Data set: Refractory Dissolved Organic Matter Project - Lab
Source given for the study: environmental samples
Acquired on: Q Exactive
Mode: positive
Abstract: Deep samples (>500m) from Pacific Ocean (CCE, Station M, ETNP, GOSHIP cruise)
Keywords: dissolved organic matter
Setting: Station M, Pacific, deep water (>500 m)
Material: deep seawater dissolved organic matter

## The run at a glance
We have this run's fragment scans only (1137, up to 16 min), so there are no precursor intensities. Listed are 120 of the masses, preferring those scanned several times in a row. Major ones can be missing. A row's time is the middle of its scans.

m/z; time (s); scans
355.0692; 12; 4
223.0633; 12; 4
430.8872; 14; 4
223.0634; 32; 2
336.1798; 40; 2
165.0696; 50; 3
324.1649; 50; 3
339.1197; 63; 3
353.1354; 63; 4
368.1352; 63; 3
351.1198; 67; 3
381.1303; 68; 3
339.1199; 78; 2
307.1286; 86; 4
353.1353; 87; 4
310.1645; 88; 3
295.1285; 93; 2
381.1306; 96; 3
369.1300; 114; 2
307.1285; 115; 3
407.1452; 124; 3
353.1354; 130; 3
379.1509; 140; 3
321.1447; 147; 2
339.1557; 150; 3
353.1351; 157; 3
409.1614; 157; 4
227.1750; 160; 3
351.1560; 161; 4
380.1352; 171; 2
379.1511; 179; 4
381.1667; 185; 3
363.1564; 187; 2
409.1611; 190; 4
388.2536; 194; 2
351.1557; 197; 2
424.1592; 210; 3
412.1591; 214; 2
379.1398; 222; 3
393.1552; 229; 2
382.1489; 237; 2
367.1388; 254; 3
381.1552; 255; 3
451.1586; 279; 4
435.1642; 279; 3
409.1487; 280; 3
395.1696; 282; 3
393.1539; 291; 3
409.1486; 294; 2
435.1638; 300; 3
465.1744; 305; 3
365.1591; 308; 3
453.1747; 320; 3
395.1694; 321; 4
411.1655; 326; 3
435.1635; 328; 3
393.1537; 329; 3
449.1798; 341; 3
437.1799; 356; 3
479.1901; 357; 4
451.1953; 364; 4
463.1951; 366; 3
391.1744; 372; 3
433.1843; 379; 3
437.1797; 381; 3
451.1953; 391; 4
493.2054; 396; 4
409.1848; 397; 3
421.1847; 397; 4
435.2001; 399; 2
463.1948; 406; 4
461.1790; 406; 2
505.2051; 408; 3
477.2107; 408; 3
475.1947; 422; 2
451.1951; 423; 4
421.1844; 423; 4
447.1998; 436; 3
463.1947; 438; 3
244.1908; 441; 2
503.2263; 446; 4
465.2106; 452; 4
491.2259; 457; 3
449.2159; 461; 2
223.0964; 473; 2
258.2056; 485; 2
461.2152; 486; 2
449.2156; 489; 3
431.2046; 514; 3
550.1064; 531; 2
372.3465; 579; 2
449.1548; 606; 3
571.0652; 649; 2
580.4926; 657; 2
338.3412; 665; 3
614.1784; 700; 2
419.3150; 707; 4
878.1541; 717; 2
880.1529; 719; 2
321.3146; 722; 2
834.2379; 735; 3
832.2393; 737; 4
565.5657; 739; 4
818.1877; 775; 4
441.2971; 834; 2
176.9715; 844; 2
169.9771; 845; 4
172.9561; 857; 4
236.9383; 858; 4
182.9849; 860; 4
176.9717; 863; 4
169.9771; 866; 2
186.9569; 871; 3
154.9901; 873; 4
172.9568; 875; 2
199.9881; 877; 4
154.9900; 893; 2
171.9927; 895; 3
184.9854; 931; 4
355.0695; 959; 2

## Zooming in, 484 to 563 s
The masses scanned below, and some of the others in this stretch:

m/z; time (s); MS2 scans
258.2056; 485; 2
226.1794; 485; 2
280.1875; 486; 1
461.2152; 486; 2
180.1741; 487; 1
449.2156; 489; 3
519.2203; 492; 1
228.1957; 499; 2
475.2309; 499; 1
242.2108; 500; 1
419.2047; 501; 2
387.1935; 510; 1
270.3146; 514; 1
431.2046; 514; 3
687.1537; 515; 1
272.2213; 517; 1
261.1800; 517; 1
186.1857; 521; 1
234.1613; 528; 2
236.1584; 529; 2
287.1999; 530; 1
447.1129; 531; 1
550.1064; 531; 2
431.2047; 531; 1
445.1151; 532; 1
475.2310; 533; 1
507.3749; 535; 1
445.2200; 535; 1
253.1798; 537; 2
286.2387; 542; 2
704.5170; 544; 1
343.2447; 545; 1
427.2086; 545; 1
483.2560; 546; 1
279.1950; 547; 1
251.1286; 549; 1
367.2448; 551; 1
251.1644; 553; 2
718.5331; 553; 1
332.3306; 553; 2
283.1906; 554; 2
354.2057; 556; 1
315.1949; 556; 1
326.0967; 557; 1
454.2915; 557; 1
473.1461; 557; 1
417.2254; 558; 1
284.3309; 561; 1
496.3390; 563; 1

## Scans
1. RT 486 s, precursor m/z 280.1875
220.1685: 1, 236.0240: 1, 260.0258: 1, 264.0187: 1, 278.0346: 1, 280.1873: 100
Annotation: Ion formula C14H27NNaO3+; adduct and structure open. This ion alone may not settle the call.

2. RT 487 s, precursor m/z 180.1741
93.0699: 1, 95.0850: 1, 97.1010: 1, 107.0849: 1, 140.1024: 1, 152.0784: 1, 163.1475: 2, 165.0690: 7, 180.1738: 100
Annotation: Ion formula C12H22N+; adduct and structure open. Possibly formed in the source.

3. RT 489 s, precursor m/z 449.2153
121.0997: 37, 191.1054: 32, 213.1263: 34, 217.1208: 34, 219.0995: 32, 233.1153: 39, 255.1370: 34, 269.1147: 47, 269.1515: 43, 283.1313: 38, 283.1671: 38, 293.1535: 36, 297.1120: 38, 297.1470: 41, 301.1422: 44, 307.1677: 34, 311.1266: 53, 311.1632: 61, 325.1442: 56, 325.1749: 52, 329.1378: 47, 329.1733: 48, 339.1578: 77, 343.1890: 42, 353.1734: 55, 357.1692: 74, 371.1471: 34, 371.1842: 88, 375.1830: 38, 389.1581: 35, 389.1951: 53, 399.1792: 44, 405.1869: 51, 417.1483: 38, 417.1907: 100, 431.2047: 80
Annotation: Ion C24H33O8+, likely [M+H]+ of C24H32O8; structure open. This scan alone may not settle the call. Confidence 0.81.
Peak formulas, by exact mass: 121.0997 C9H13+; 191.1054 C12H15O2+; 213.1263 C15H17O+; 217.1208 C14H17O2+; 233.1153 C14H17O3+; 255.1370 C17H19O2+; 269.1515 C18H21O2+; 283.1313 C18H19O3+; 283.1671 C19H23O2+; 297.1470 C19H21O3+; 301.1422 C18H21O4+; 307.1677 C21H23O2+; 311.1632 C20H23O3+; 329.1378 C19H21O5+; 329.1733 C20H25O4+; 339.1578 C21H23O4+; 343.1890 C21H27O4+; 353.1734 C22H25O4+; 357.1692 C21H25O5+ loss of C3H8O3; 371.1471 C21H23O6+; 371.1842 C22H27O5+ loss of C2H6O3; 389.1581 C21H25O7+ loss of C3H8O; 389.1951 C22H29O6+ loss of C2H4O2; 399.1792 C23H27O6+; 417.1907 C23H29O7+ loss of CH4O; 431.2047 C24H31O7+ loss of H2O

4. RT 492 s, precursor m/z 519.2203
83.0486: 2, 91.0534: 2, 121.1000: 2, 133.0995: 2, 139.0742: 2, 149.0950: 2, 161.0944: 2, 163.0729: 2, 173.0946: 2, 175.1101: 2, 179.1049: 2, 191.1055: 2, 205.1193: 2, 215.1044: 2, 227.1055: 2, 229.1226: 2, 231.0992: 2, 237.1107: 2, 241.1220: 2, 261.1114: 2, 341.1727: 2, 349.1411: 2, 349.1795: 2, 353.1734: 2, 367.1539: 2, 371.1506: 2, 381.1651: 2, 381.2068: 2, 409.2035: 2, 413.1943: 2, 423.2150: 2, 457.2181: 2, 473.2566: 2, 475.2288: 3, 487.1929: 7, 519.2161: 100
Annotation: Mass differences fit CH4O to 487.1929, CO2 to 475.2288. By mass alone: 91.0534 C7H7+, 83.0486 C5H7O+. No formula scored well. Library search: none.

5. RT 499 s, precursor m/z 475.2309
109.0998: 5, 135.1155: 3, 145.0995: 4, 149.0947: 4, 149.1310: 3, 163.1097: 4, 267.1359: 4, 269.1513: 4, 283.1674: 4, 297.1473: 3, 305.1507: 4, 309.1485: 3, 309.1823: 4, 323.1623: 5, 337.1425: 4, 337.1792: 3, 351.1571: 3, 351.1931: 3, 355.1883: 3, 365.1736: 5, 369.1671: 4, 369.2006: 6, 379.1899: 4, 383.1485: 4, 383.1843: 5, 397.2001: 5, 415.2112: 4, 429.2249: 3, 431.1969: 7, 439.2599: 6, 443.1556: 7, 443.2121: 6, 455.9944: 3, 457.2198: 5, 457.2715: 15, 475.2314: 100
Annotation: Ion formula probably C26H35O8+. Confidence 0.84.
Peak formulas, by exact mass: 109.0998 C8H13+; 135.1155 C10H15+; 149.0947 C10H13O+; 149.1310 C11H17+; 267.1359 C18H19O2+; 283.1674 C19H23O2+; 297.1473 C19H21O3+; 309.1485 C20H21O3+; 323.1623 C21H23O3+; 337.1792 C22H25O3+; 351.1931 C23H27O3+; 355.1883 C22H27O4+; 365.1736 C23H25O4+; 369.1671 C22H25O5+; 379.1899 C24H27O4+; 383.1843 C23H27O5+ loss of C3H8O3; 397.2001 C24H29O5+ loss of C2H6O3; 415.2112 C24H31O6+ loss of C2H4O2; 429.2249 C25H33O6+ loss of CH2O2; 457.2198 C26H33O7+ loss of H2O; 475.2314 C26H35O8+ (precursor)

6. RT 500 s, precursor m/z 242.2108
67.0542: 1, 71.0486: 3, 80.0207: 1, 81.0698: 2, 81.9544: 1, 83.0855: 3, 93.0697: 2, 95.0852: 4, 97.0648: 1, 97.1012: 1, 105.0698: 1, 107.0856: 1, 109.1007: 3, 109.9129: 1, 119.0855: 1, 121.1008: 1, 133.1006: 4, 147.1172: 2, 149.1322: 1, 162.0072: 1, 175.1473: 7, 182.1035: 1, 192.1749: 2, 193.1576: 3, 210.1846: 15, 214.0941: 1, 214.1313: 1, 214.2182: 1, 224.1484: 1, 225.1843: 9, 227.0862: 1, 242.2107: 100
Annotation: [M+H]+ of C14H27NO2; a weak lead is methyl (Z)-13-aminotridec-8-enoate, COC(=O)CCCCCCC=CCCCCN or something close to it. Confidence 0.52.
Peak formulas, by exact mass: 67.0542 C5H7+; 71.0486 C4H7O+; 81.0698 C6H9+; 83.0855 C6H11+; 93.0697 C7H9+; 95.0852 C7H11+; 97.0648 C6H9O+; 97.1012 C7H13+; 105.0698 C8H9+; 107.0856 C8H11+; 109.1007 C8H13+; 119.0855 C9H11+; 121.1008 C9H13+; 133.1006 C10H13+; 147.1172 C11H15+; 149.1322 C11H17+; 175.1473 C13H19+; 193.1576 C13H21O+; 210.1846 C13H24NO+ loss of CH4O; 225.1843 C14H25O2+ loss of NH3; 242.2107 C14H28NO2+ (precursor)

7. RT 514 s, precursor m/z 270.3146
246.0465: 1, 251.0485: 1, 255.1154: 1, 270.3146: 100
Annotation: Ion formula C18H40N+; adduct and structure open. This scan alone may not settle the call.

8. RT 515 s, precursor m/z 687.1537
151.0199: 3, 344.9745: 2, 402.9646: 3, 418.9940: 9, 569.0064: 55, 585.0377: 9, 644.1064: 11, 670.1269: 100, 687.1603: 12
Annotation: Mass differences fit NH3 to 670.1269. No formula scored well. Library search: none.

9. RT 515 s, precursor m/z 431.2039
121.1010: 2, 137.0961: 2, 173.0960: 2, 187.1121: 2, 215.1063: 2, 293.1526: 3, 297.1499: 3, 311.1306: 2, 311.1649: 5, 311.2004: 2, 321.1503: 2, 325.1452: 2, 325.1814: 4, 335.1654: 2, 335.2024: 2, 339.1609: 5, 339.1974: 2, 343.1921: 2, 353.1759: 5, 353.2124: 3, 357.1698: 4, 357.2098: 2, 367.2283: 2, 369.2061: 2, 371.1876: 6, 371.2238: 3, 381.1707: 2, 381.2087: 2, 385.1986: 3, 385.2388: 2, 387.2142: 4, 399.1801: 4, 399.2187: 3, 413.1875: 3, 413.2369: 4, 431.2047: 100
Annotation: Ion formula probably C24H31O7+. This scan alone may not settle the call.

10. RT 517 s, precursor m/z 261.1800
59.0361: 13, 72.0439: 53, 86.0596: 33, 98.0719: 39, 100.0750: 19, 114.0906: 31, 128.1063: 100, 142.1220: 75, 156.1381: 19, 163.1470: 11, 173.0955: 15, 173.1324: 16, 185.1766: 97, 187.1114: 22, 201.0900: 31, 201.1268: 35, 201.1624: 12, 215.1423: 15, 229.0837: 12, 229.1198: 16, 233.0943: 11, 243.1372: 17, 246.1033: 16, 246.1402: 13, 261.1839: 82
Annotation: Ion C12H25N2O4+, likely [M+H]+ of C12H24N2O4; structure open. Confidence 0.84.
Peak formulas, by exact mass: 72.0439 C3H6NO+; 86.0596 C4H8NO+; 100.0750 C5H10NO+; 114.0906 C6H12NO+; 128.1063 C7H14NO+; 142.1220 C8H16NO+; 156.1381 C9H18NO+

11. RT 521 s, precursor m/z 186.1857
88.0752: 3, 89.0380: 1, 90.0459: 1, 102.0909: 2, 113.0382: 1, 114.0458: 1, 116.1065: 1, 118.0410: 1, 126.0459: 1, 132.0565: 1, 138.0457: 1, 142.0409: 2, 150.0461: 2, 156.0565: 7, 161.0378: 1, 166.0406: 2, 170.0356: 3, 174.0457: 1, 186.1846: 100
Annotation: By mass alone: 116.1065 C6H14NO+, 102.0909 C5H12NO+, 88.0752 C4H10NO+. No formula scored well. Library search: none.

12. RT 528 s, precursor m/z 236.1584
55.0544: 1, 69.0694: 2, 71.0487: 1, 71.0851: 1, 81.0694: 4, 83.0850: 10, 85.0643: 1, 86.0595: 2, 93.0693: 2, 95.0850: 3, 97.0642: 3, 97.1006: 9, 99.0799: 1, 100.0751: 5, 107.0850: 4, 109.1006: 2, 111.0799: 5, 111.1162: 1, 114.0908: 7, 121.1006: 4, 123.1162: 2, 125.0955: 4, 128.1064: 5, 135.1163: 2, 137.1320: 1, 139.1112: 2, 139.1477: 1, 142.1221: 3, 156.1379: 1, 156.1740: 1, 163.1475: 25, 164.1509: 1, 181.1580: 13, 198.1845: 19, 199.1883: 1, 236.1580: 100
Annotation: Ion formula probably C12H25ClNO+. What was isolated is the M+2 isotope of that ion. Confidence 0.75.

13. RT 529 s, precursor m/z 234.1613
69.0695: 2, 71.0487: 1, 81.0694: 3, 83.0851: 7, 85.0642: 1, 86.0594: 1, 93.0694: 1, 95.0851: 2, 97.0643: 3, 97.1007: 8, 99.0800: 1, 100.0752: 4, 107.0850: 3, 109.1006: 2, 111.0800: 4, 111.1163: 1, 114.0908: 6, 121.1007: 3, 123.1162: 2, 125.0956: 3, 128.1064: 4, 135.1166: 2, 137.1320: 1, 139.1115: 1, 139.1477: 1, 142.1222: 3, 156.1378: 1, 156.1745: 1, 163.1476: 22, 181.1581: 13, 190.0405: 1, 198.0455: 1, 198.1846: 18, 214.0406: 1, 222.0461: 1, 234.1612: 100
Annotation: Ion formula probably C12H25ClNO+. Confidence 0.79.
Peak formulas, by exact mass: 69.0695 C5H9+; 81.0694 C6H9+; 83.0851 C6H11+; 86.0594 C4H8NO+; 93.0694 C7H9+; 95.0851 C7H11+; 97.0643 C6H9O+; 97.1007 C7H13+; 100.0752 C5H10NO+; 107.0850 C8H11+; 109.1006 C8H13+; 111.0800 C7H11O+; 114.0908 C6H12NO+; 121.1007 C9H13+; 123.1162 C9H15+; 125.0956 C8H13O+; 128.1064 C7H14NO+; 139.1477 C10H19+ loss of C2H6ClNO; 142.1222 C8H16NO+ loss of C4H9Cl; 198.1846 C12H24NO+ loss of HCl; 234.1612 C12H25ClNO+ (precursor)

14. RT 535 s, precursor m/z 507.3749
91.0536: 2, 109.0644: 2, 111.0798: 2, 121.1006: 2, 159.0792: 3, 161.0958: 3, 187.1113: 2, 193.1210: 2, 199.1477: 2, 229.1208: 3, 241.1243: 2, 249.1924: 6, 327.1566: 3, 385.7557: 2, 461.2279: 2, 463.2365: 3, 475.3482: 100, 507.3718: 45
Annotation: Ion formula probably C27H52N2NaO5+. Confidence 0.85.
Chance of each structure for C27H52N2O5 [M+Na]+: 11% CCCCCCCCCCCCCC=CC(O)C(CO)NC(=O)CCCCCCNC(=O)OC; 89% not listed
Peak formulas, by exact mass: 249.1924 C13H26N2NaO+; 475.3482 C26H48N2NaO4+ loss of CH4O; 507.3718 C27H52N2NaO5+ (precursor)

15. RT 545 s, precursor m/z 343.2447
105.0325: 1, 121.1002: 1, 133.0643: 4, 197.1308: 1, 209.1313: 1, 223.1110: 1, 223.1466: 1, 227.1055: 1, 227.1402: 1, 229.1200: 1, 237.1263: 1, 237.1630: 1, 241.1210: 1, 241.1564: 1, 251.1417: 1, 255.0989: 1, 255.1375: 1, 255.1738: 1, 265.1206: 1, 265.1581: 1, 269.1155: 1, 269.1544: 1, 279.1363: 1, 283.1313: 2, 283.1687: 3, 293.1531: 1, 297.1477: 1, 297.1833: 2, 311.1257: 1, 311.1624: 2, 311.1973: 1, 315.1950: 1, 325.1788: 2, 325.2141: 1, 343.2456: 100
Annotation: Ion formula C17H36NaO5+; adduct and structure open. This ion alone may not settle the call.

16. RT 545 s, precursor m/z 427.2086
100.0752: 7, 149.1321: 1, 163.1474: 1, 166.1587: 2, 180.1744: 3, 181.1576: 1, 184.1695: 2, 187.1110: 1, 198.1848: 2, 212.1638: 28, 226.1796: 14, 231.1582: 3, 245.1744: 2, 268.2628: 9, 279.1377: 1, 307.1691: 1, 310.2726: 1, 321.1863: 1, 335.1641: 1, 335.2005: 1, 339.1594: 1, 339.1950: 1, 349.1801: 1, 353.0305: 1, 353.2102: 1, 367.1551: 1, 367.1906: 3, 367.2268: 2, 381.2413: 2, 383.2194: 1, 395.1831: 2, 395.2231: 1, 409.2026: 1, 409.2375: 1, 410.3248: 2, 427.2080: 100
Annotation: By mass alone: 166.1587 C11H20N+, 100.0752 C5H10NO+. No formula scored well. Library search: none.

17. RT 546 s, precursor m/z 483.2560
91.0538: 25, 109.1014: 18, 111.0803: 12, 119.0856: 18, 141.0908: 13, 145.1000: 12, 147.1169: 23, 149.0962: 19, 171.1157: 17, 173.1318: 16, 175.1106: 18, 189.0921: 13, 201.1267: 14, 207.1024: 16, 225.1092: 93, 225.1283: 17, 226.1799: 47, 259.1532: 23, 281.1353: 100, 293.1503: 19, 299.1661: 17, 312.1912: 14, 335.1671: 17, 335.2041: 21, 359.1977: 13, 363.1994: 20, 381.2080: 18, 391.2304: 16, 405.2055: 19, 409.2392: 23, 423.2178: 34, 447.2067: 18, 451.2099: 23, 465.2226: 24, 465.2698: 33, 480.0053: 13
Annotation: Ion C23H40NaO9+, likely [M+Na]+ of C23H40O9; structure open. This scan alone may not settle the call. Confidence 0.92.
Peak formulas, by exact mass: 91.0538 C7H7+; 109.1014 C8H13+; 111.0803 C7H11O+; 119.0856 C9H11+; 141.0908 C8H13O2+; 145.1000 C11H13+; 147.1169 C11H15+; 149.0962 C10H13O+; 171.1157 C13H15+; 173.1318 C13H17+; 175.1106 C12H15O+; 201.1267 C14H17O+; 225.1092 C10H18NaO4+; 259.1532 C13H23O5+; 281.1353 C13H22NaO5+; 312.1912 C17H28O5+•; 335.1671 C13H28NaO8+; 335.2041 C16H31O7+; 363.1994 C17H31O8+; 391.2304 C19H35O8+ loss of C4H5NaO

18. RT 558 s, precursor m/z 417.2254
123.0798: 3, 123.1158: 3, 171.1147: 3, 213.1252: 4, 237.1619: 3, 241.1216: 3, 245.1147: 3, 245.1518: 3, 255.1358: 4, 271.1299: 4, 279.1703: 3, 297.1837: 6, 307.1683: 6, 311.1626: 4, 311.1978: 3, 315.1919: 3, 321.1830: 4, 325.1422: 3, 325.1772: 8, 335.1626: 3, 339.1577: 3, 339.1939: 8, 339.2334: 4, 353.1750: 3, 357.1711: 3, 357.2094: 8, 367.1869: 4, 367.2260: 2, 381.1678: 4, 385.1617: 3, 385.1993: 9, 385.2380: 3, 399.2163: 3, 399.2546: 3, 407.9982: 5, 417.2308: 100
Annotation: Mass differences fit CH4O to 385.1993, C6H12O6 to 237.1619. By mass alone: 123.1158 C9H15+, 123.0798 C8H11O+. No formula scored well. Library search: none.

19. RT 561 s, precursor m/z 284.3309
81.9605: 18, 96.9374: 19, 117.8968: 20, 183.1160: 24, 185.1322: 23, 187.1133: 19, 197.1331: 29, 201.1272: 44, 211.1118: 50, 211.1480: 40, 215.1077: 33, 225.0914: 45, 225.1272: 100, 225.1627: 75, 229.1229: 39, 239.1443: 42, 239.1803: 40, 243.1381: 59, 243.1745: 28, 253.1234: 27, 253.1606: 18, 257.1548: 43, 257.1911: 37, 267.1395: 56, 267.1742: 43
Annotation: Ion formula probably C19H42N+. Much of the strong signal is not assigned to this ion.

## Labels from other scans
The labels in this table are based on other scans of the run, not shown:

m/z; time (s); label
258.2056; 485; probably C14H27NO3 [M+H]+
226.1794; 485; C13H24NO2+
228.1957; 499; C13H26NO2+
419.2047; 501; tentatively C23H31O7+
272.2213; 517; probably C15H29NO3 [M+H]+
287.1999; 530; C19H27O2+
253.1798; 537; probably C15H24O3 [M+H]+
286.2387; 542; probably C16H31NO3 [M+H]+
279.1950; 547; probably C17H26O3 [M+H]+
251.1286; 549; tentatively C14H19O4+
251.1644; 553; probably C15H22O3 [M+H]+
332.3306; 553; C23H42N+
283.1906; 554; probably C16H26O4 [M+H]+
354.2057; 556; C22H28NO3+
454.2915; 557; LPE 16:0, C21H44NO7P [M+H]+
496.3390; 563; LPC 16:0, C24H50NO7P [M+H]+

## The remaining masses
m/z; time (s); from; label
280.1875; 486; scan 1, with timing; probably [M+Na]+ of the molecule that gives 258.2056 (C14H27NO3)
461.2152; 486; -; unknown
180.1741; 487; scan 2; probably C12H22N+
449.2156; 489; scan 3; probably C24H32O8 [M+H]+
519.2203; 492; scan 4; unknown
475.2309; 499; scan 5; tentatively C26H35O8+
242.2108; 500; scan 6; tentatively methyl (Z)-13-aminotridec-8-enoate or an isomer, C14H27NO2 [M+H]+
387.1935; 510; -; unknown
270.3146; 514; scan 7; probably C18H40N+
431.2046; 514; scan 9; tentatively C24H31O7+
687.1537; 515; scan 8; unknown
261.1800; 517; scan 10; probably C12H24N2O4 [M+H]+
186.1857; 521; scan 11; unknown
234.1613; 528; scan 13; tentatively C12H25ClNO+
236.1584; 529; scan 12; perhaps an isotope peak of C12H25ClNO+
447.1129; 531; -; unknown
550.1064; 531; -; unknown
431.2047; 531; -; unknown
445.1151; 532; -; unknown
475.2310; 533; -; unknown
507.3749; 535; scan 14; tentatively C27H52N2NaO5+
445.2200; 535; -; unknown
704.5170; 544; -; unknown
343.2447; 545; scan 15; probably C17H36NaO5+
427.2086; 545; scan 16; unknown
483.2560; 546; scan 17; probably C23H40O9 [M+Na]+
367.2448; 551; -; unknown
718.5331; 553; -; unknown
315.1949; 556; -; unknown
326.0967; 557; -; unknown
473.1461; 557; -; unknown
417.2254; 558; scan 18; unknown
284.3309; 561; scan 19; tentatively C19H42N+ (the spectrum may be mixed)

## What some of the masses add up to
- At 485 s, 2 masses probably come from one molecule, C14H27NO3: 258.2056 [M+H]+ and 280.1875 [M+Na]+.